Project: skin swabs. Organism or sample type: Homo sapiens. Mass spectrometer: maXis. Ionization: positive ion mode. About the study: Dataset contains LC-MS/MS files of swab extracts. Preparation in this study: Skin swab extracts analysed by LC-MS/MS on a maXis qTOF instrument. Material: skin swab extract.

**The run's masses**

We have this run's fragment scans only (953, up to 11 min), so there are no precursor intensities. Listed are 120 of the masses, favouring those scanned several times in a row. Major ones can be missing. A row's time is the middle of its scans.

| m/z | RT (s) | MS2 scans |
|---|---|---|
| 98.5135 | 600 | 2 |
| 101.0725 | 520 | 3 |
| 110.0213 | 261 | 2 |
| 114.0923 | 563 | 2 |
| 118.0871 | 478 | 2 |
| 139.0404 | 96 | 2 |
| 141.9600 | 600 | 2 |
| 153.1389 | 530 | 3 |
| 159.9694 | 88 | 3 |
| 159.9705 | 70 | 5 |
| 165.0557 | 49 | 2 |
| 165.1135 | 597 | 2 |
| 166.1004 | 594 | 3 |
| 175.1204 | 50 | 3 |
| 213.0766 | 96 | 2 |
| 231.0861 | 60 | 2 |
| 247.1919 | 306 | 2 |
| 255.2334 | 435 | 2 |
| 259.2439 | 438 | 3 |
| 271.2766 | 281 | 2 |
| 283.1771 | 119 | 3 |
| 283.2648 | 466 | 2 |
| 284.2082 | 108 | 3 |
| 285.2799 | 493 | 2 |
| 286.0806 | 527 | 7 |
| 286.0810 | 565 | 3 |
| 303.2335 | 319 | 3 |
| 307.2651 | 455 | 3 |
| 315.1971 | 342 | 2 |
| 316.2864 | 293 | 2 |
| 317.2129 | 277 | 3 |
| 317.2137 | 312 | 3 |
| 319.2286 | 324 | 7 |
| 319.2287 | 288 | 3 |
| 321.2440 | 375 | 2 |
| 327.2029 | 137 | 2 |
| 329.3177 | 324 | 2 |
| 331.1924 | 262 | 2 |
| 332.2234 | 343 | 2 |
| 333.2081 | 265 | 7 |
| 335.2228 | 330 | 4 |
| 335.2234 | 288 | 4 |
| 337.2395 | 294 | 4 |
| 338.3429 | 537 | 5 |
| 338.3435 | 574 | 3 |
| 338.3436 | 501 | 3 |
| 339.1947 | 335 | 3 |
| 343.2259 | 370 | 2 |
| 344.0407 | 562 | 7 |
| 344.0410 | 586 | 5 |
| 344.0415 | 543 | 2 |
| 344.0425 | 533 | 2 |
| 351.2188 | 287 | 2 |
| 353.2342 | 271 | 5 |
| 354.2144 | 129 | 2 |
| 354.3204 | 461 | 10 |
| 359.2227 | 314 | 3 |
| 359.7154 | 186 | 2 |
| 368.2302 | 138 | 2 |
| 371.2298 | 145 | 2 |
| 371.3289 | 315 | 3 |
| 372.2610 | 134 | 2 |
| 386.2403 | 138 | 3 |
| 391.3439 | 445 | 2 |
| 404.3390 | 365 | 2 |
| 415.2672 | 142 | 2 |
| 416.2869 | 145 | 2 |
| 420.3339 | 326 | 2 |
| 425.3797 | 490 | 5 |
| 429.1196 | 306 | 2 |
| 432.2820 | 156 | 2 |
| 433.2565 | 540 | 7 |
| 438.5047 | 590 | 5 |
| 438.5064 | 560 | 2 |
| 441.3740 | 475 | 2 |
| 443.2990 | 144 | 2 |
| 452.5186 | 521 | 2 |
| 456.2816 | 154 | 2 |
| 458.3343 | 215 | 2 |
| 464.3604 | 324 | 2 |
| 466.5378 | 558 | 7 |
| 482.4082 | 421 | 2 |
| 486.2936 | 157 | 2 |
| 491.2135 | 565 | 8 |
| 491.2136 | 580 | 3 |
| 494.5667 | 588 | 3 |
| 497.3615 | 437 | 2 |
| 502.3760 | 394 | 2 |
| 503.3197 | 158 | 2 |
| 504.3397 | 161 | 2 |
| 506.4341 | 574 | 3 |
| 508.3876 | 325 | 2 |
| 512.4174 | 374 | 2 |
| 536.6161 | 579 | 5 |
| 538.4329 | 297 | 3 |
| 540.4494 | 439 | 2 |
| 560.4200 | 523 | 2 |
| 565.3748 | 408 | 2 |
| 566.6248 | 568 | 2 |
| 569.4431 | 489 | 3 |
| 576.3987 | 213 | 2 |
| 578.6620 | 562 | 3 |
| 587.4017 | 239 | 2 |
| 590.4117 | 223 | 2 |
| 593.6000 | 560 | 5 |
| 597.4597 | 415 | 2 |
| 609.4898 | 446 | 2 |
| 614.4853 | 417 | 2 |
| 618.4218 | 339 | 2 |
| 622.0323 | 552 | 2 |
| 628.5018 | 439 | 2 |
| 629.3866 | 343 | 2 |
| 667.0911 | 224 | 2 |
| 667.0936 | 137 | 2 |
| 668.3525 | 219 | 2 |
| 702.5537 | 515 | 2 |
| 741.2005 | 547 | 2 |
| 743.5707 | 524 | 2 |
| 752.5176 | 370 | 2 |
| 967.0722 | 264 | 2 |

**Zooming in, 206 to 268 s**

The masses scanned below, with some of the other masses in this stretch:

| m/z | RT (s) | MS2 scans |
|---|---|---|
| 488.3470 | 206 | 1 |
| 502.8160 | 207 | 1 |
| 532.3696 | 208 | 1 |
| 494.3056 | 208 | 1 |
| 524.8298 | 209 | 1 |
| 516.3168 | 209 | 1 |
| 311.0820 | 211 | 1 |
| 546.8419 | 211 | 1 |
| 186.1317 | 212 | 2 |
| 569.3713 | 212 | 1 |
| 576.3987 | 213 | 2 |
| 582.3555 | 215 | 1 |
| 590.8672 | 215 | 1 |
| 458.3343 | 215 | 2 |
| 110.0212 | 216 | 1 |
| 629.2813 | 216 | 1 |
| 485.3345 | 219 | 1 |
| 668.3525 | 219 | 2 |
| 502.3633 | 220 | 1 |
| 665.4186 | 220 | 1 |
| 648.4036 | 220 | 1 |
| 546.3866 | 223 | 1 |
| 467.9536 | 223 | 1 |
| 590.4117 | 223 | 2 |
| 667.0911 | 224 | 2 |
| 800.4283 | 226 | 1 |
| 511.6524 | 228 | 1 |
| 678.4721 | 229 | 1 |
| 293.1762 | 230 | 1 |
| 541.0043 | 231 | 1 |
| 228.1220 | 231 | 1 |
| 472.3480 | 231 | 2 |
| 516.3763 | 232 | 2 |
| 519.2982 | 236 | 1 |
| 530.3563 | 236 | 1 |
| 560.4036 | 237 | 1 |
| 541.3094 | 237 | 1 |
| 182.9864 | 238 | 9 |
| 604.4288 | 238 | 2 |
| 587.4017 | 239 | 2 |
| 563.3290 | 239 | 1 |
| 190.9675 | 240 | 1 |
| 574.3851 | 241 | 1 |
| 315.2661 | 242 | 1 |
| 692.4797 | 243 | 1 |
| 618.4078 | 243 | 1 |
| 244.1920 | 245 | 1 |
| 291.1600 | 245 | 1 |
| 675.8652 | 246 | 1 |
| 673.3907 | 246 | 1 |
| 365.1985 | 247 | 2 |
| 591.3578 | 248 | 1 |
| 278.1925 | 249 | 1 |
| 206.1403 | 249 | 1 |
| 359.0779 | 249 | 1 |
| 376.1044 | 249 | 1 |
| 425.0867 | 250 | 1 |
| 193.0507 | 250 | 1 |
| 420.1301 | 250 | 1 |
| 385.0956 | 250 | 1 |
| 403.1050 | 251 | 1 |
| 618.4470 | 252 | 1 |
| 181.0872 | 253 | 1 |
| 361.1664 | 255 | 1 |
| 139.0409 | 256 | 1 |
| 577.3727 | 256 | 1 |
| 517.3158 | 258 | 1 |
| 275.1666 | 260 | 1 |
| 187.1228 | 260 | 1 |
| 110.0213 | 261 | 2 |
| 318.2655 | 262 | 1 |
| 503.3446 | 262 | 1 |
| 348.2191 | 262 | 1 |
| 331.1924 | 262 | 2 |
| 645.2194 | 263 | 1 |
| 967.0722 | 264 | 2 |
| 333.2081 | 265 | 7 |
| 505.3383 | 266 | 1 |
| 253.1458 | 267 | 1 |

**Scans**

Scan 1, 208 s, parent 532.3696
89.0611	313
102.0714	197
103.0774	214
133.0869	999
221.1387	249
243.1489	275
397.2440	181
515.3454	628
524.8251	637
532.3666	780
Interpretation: Ion formula probably C24H54NO11+. A better scan would help confirm this.
Assigned peaks:
- 89.0611 C4H9O2+
- 133.0869 C6H13O3+
- 221.1387 C10H21O5+
- 515.3454 C24H51O11+ (NH3 lost)
- 532.3666 C24H54NO11+ (precursor)

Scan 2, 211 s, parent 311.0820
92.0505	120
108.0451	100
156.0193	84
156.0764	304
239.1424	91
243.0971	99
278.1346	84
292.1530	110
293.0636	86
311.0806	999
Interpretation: [M+H]+ of C12H14N4O4S: Sulfadimethoxine, COc1cc(NS(=O)(=O)c2ccc(N)cc2)nc(OC)n1, or an isomer much like it.
Structure candidates for C12H14N4O4S [M+H]+, most likely first:
- Sulfadimethoxine, COc1cc(NS(=O)(=O)c2ccc(N)cc2)nc(OC)n1 (44%)
- Sulfadoxine, COc1ncnc(NS(=O)(=O)c2ccc(N)cc2)c1OC (10%)
- sulphamoprine, COc1cc(OC)nc(NS(=O)(=O)c2ccc(N)cc2)n1 (7%)
- none of these (39%)
Assigned peaks:
- 92.0505 C6H6N+
- 108.0451 C6H6NO+
- 156.0764 C6H10N3O2+
- 311.0806 C12H15N4O4S+ (precursor)

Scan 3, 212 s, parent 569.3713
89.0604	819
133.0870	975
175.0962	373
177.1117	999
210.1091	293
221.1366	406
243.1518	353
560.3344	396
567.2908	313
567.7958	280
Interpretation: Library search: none. Formula: undetermined. Small ions: 89.0604 C4H9O2+.

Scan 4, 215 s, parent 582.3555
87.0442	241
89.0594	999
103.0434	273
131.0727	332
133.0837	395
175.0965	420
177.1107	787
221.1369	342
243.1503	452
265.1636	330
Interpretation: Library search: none. Formula: undetermined. Small ions: 89.0594 C4H9O2+, 87.0442 C4H7O2+.

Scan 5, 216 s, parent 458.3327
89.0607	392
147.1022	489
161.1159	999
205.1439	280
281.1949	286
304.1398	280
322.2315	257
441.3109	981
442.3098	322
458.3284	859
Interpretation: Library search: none. Formula: undetermined. Small ions: 89.0607 C4H9O2+.

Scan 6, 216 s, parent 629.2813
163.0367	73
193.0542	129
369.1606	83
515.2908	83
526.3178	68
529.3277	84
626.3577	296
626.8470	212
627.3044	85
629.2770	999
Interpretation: Ion formula probably C28H46NaO14+. This ion alone may not settle the call.

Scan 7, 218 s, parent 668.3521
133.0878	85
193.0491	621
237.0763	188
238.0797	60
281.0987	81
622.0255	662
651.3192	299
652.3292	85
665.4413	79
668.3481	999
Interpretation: Likely formula C30H50O15 ([M+NH4]+, ion C30H54NO15+). A better scan would help confirm this.
Assigned peaks:
- 193.0491 C10H9O4+
- 237.0763 C12H13O5+
- 651.3192 C30H51O15+ (NH3 lost)
- 668.3481 C30H54NO15+ (precursor)

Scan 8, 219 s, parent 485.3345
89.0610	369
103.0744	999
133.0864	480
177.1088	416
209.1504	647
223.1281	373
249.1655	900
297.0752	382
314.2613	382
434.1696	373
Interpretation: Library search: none. Formula: undetermined. Small ions: 89.0610 C4H9O2+.

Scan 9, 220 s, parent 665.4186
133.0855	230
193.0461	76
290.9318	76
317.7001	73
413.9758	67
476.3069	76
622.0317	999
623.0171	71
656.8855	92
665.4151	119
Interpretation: Ion formula probably C32H61N2O12+. This ion alone may not settle the call. Much of the strong signal is not assigned to this ion.

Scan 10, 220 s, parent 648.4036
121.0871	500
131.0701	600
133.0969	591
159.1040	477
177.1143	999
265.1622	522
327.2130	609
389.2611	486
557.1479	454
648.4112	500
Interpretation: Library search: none. Formula: undetermined.

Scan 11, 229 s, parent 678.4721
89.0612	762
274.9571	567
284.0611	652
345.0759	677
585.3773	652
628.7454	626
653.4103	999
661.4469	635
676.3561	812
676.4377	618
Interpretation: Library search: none. Formula: undetermined. Neutral losses: NH3 to 661.4469. Small ions: 89.0612 C4H9O2+.

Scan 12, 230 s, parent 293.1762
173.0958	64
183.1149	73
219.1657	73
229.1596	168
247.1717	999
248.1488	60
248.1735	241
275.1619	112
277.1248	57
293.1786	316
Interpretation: Ion formula probably C17H25O4+.
Assigned peaks:
- 173.0958 C12H13O+
- 183.1149 C14H15+
- 229.1596 C16H21O+ (CH2O2 + H2O lost)
- 247.1717 C16H23O2+ (CH2O2 lost)
- 275.1619 C17H23O3+ (H2O lost)

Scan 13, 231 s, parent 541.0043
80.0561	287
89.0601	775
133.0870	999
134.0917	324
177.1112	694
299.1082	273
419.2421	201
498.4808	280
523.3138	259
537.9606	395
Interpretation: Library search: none. Formula: undetermined. Small ions: 89.0601 C4H9O2+.

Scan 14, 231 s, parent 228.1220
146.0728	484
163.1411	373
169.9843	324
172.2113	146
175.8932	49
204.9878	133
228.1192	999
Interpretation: Ion formula probably C9H19NNaO4+. This ion alone may not settle the call. Much of the strong signal is not assigned to this ion.

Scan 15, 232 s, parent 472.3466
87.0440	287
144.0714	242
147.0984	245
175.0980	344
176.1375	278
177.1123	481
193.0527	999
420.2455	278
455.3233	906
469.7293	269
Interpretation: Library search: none. Formula: undetermined. Neutral losses: NH3 to 455.3233. Small ions: 87.0440 C4H7O2+.

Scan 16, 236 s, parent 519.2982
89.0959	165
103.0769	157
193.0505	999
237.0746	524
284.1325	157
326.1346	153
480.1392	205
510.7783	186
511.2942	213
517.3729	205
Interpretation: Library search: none. Formula: undetermined. Small ions: 103.0769 C5H11O2+, 89.0959 C5H13O+.

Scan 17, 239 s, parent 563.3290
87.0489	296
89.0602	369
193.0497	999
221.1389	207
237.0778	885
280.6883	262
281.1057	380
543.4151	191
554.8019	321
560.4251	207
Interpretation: Ion formula probably C24H51O14+. A better scan would help confirm this. Much of the strong signal is not assigned to this ion.

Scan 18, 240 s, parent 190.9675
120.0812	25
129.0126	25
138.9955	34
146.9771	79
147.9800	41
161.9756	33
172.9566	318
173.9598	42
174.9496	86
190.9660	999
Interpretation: Likely formula C7H4Cl2O2 ([M+H]+, ion C7H5Cl2O2+). A better scan would help confirm this.
Structure candidates for C7H4Cl2O2 [M+H]+, most likely first:
- 2,4-Dichlorobenzoic acid, O=C(O)c1ccc(Cl)cc1Cl (28%)
- 2,6-dichlorobenzoic acid, O=C(O)c1c(Cl)cccc1Cl (11%)
- 2,5-dichlorobenzoic acid, O=C(O)c1cc(Cl)ccc1Cl (5%)
- none of these (56%)
Assigned peaks:
- 138.9955 C7H4ClO+ (HClO lost)
- 146.9771 C6H5Cl2+ (CO2 lost)
- 172.9566 C7H3Cl2O+ (H2O lost)
- 190.9660 C7H5Cl2O2+ (precursor)

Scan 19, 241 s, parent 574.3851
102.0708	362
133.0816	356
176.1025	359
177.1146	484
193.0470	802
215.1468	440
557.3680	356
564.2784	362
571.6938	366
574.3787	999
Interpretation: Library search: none. Formula: undetermined.

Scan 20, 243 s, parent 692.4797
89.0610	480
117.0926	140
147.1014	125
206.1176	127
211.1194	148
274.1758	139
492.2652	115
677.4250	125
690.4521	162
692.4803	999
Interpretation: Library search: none. Formula: undetermined. Small ions: 117.0926 C6H13O2+, 89.0610 C4H9O2+.

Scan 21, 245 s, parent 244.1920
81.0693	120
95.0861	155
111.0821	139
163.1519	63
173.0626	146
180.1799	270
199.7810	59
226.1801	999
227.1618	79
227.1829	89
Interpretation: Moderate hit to N-Undecanoylglycine, CCCCCCCCCCC(=O)NCC(=O)O; C13H25NO3 as [M+H]+. The formula is firmer than the structure. Branching and double-bond position are not determined by this spectrum.
Assigned peaks:
- 81.0693 C6H9+
- 95.0861 C7H11+
- 111.0821 C7H11O+
- 226.1801 C13H24NO2+ (H2O lost)

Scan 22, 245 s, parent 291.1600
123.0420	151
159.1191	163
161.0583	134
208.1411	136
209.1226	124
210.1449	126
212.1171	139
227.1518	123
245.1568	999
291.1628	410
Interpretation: Ion formula probably C17H23O4+. A better scan would help confirm this.

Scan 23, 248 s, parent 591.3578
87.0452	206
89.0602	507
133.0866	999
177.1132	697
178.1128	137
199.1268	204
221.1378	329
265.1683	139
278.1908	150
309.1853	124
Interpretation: [M+H]+ of C26H54O14, probably HO-PEG13-OH, OCCOCCOCCOCCOCCOCCOCCOCCOCCOCCOCCOCCOCCO.
Structure candidates for C26H54O14 [M+H]+, most likely first:
- HO-PEG13-OH, OCCOCCOCCOCCOCCOCCOCCOCCOCCOCCOCCOCCOCCO (85%)
- none of these (15%)
Assigned peaks:
- 87.0452 C4H7O2+
- 89.0602 C4H9O2+ from *CCOCCO
- 133.0866 C6H13O3+ from *CCOCCOCCO
- 177.1132 C8H17O4+ from *CCOCCOCCOCCO
- 221.1378 C10H21O5+ from *CCOCCOCCOCCOCCO
- 309.1853 C21H25O2+

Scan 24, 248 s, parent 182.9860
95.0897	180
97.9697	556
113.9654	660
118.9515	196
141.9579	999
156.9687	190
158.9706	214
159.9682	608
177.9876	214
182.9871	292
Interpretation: Reads as inorganic or metal-containing ion.

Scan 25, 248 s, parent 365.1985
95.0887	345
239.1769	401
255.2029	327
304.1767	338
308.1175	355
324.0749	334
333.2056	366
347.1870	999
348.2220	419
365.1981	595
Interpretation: Ion formula probably C20H29O6+. A better scan would help confirm this. Much of the strong signal is not assigned to this ion.

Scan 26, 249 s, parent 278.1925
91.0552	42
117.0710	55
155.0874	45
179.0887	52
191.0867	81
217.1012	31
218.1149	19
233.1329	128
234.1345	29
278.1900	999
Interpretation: Composition C20H24N+; not identified further. Likely class: Dibenzocycloheptenes. A better scan would help confirm this.
Assigned peaks:
- 91.0552 C7H7+
- 117.0710 C9H9+
- 191.0867 C15H11+ (C5H13N lost)
- 233.1329 C18H17+ (C2H7N lost)
- 278.1900 C20H24N+ (precursor)

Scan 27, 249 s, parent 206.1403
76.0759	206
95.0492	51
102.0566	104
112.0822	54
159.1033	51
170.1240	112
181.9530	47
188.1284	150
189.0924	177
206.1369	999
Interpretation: [M+H]+ of C9H19NO4; best candidate, uncertain: Dexpanthenol, CC(C)(CO)C(O)C(=O)NCCCO.
Structure candidates for C9H19NO4 [M+H]+, most likely first:
- Dexpanthenol, CC(C)(CO)C(O)C(=O)NCCCO (56%)
- none of these (44%)
Assigned peaks:
- 76.0759 C3H10NO+
- 95.0492 C6H7O+
- 102.0566 C4H8NO2+
- 188.1284 C9H18NO3+ (H2O lost)
- 206.1369 C9H20NO4+ (precursor)

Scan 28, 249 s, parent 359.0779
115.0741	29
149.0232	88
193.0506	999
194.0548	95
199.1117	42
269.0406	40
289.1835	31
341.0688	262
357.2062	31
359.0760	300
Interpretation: Likely formula C18H14O8 ([M+H]+, ion C18H15O8+).
Structure candidates for C18H14O8 [M+H]+, most likely first:
- O=C(OCCOC(=O)c1ccc2c(c1)OCO2)c1ccc2c(c1)OCO2 (15%)
- O=C(O)c1ccccc1C(=O)OCCOC(=O)c1ccccc1C(=O)O (13%)
- 4-[2-(4-carboxybenzoyl)oxyethoxycarbonyl]benzoic acid, O=C(O)c1ccc(C(=O)OCCOC(=O)c2ccc(C(=O)O)cc2)cc1 (11%)
- 3-[2-(3-carboxybenzoyl)oxyethoxycarbonyl]benzoic acid, O=C(O)c1cccc(C(=O)OCCOC(=O)c2cccc(C(=O)O)c2)c1 (5%)
- none of these (56%)
Assigned peaks:
- 149.0232 C8H5O3+
- 193.0506 C10H9O4+
- 341.0688 C18H13O7+ (H2O lost)
- 359.0760 C18H15O8+ (precursor)

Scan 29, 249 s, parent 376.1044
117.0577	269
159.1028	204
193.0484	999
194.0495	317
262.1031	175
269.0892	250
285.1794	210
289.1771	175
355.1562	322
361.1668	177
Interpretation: Elutes with scan 28, and the two masses fit one molecule, C18H14O8, as [M+H]+ there and [M+NH4]+ here. The ion is then C18H18NO8+.

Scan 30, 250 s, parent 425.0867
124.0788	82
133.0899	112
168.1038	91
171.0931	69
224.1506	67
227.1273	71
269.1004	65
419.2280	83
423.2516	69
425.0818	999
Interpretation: Composition C20H18NaO9+; not identified further. This ion alone may not settle the call.

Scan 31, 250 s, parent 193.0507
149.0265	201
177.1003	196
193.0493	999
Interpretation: Composition C10H9O4+; not identified further. A better scan would help confirm this.

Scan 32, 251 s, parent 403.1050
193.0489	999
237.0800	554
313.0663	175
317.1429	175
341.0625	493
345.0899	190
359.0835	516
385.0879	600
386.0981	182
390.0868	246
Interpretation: Composition C20H19O9+; not identified further. A better scan would help confirm this.

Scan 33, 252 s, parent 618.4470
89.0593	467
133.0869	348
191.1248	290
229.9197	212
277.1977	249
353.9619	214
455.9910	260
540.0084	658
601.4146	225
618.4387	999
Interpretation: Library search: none. Formula: undetermined. Small ions: 89.0593 C4H9O2+.

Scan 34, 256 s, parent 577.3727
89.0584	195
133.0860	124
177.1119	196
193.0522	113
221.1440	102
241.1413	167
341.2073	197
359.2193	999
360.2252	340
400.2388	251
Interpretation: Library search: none. Formula: undetermined. Small ions: 89.0584 C4H9O2+.

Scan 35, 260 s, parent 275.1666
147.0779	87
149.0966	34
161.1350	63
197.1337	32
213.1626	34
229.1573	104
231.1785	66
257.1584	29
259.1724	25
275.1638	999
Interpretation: Ion formula probably C17H23O3+.

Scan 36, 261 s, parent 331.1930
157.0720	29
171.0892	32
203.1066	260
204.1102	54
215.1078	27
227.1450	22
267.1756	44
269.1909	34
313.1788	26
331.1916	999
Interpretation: Likely formula C20H26O4 ([M+H]+, ion C20H27O4+).
Assigned peaks:
- 203.1066 C13H15O2+
- 215.1078 C14H15O2+
- 227.1450 C16H19O+
- 267.1756 C19H23O+ (CH2O2 + H2O lost)
- 269.1909 C19H25O+ (CH2O3 lost)
- 313.1788 C20H25O3+ (H2O lost)
- 331.1916 C20H27O4+ (precursor)

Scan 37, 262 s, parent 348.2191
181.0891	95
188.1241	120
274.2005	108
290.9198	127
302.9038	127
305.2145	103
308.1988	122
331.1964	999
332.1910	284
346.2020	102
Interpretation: Comes out with scan 36, and the two masses fit one molecule, C20H26O4, as [M+H]+ there and [M+NH4]+ here. That would make the ion C20H30NO4+.

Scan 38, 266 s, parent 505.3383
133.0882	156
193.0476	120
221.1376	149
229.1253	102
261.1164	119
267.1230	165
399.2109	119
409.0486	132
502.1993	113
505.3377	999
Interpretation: Ion formula probably C24H50NaO9+. This ion alone may not settle the call.

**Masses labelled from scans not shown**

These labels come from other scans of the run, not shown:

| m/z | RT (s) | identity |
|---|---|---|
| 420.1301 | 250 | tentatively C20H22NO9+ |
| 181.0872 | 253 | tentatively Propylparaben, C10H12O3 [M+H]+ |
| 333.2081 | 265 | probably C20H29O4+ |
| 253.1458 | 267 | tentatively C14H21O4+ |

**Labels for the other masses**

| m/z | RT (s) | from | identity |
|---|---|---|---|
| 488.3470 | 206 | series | probably a PEG-type polymer or detergent, one of a series 44.026 Da apart in neutral mass |
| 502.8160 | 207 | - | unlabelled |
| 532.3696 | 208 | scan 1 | tentatively C24H54NO11+, in a PEG-type series, so probably a contaminant |
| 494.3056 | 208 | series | probably a PEG-type polymer or detergent, one of a series 44.026 Da apart in neutral mass |
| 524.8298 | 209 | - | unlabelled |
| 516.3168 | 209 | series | probably a PEG-type polymer or detergent, one of a series 44.026 Da apart in neutral mass |
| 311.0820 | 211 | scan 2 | Sulfadimethoxine or an isomer, C12H14N4O4S [M+H]+, often an added standard |
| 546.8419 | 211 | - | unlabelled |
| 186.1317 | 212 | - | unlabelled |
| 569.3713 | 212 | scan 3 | unlabelled |
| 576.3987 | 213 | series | probably a PEG-type polymer or detergent, one of a series 44.026 Da apart in neutral mass |
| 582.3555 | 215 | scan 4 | unlabelled |
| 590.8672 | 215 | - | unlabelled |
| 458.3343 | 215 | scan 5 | unlabelled |
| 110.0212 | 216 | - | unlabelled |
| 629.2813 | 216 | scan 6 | tentatively C28H46NaO14+ |
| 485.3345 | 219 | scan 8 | unlabelled |
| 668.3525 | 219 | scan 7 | probably C30H50O15 [M+NH4]+ |
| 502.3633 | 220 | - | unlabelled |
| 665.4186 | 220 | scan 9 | tentatively C32H61N2O12+ (the spectrum may be mixed) |
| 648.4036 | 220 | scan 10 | unlabelled |
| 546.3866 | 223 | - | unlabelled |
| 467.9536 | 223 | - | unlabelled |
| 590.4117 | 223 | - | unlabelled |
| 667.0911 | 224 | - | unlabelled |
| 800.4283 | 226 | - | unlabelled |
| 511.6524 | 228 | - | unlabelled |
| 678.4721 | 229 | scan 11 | unlabelled |
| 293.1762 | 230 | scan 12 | tentatively C17H25O4+ |
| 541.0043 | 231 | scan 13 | unlabelled |
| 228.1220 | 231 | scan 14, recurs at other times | tentatively C9H19NNaO4+ (the spectrum may be mixed) (perhaps background, or a peak's tail) |
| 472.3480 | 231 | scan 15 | unlabelled |
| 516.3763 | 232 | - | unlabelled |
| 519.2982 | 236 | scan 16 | unlabelled |
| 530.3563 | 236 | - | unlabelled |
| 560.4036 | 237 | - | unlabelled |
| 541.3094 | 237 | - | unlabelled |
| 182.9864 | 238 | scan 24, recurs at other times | probably an inorganic or metal-containing ion (perhaps background, or a peak's tail) |
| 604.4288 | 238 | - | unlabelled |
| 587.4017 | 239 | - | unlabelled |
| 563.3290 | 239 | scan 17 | tentatively C24H51O14+ (the spectrum may be mixed) |
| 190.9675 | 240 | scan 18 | probably C7H4Cl2O2 [M+H]+ |
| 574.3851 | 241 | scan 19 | unlabelled |
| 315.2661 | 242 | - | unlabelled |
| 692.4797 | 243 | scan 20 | unlabelled |
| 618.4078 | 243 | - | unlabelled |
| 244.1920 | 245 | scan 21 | tentatively N-Undecanoylglycine or an isomer, C13H25NO3 [M+H]+ |
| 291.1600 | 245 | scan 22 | tentatively C17H23O4+ |
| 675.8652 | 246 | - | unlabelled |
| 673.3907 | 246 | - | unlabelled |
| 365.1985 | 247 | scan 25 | tentatively C20H29O6+ (the spectrum may be mixed) |
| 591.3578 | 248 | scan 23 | likely HO-PEG13-OH, C26H54O14 [M+H]+, usually a lab contaminant |
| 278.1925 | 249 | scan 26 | probably C20H24N+ |
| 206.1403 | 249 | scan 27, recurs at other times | tentatively Dexpanthenol, C9H19NO4 [M+H]+ (perhaps background, or a peak's tail) |
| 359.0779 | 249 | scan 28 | probably C18H14O8 [M+H]+ |
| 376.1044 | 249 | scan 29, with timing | probably [M+NH4]+ of the molecule that gives 359.0779 (C18H14O8) |
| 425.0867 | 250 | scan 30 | probably C20H18NaO9+ |
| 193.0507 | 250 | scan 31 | probably C10H9O4+ |
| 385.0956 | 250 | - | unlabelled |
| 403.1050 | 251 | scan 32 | probably C20H19O9+ |
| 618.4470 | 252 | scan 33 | unlabelled |
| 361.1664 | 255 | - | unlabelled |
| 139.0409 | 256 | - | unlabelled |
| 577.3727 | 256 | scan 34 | unlabelled |
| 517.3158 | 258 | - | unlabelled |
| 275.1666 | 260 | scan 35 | tentatively C17H23O3+ |
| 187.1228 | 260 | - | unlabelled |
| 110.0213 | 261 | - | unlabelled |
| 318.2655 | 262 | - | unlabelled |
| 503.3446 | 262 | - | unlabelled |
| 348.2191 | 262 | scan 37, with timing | probably [M+NH4]+ of the molecule that gives 331.1924 (C20H26O4) |
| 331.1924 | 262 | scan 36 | probably C20H26O4 [M+H]+ |
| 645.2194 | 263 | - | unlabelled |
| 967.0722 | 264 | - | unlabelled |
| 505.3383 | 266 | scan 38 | tentatively C24H50NaO9+ |

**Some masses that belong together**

- At 249 s, 2 masses probably come from one molecule, C18H14O8: 359.0779 [M+H]+ and 376.1044 [M+NH4]+.
- At 262 s, 2 masses probably come from one molecule, C20H26O4: 331.1924 [M+H]+ and 348.2191 [M+NH4]+.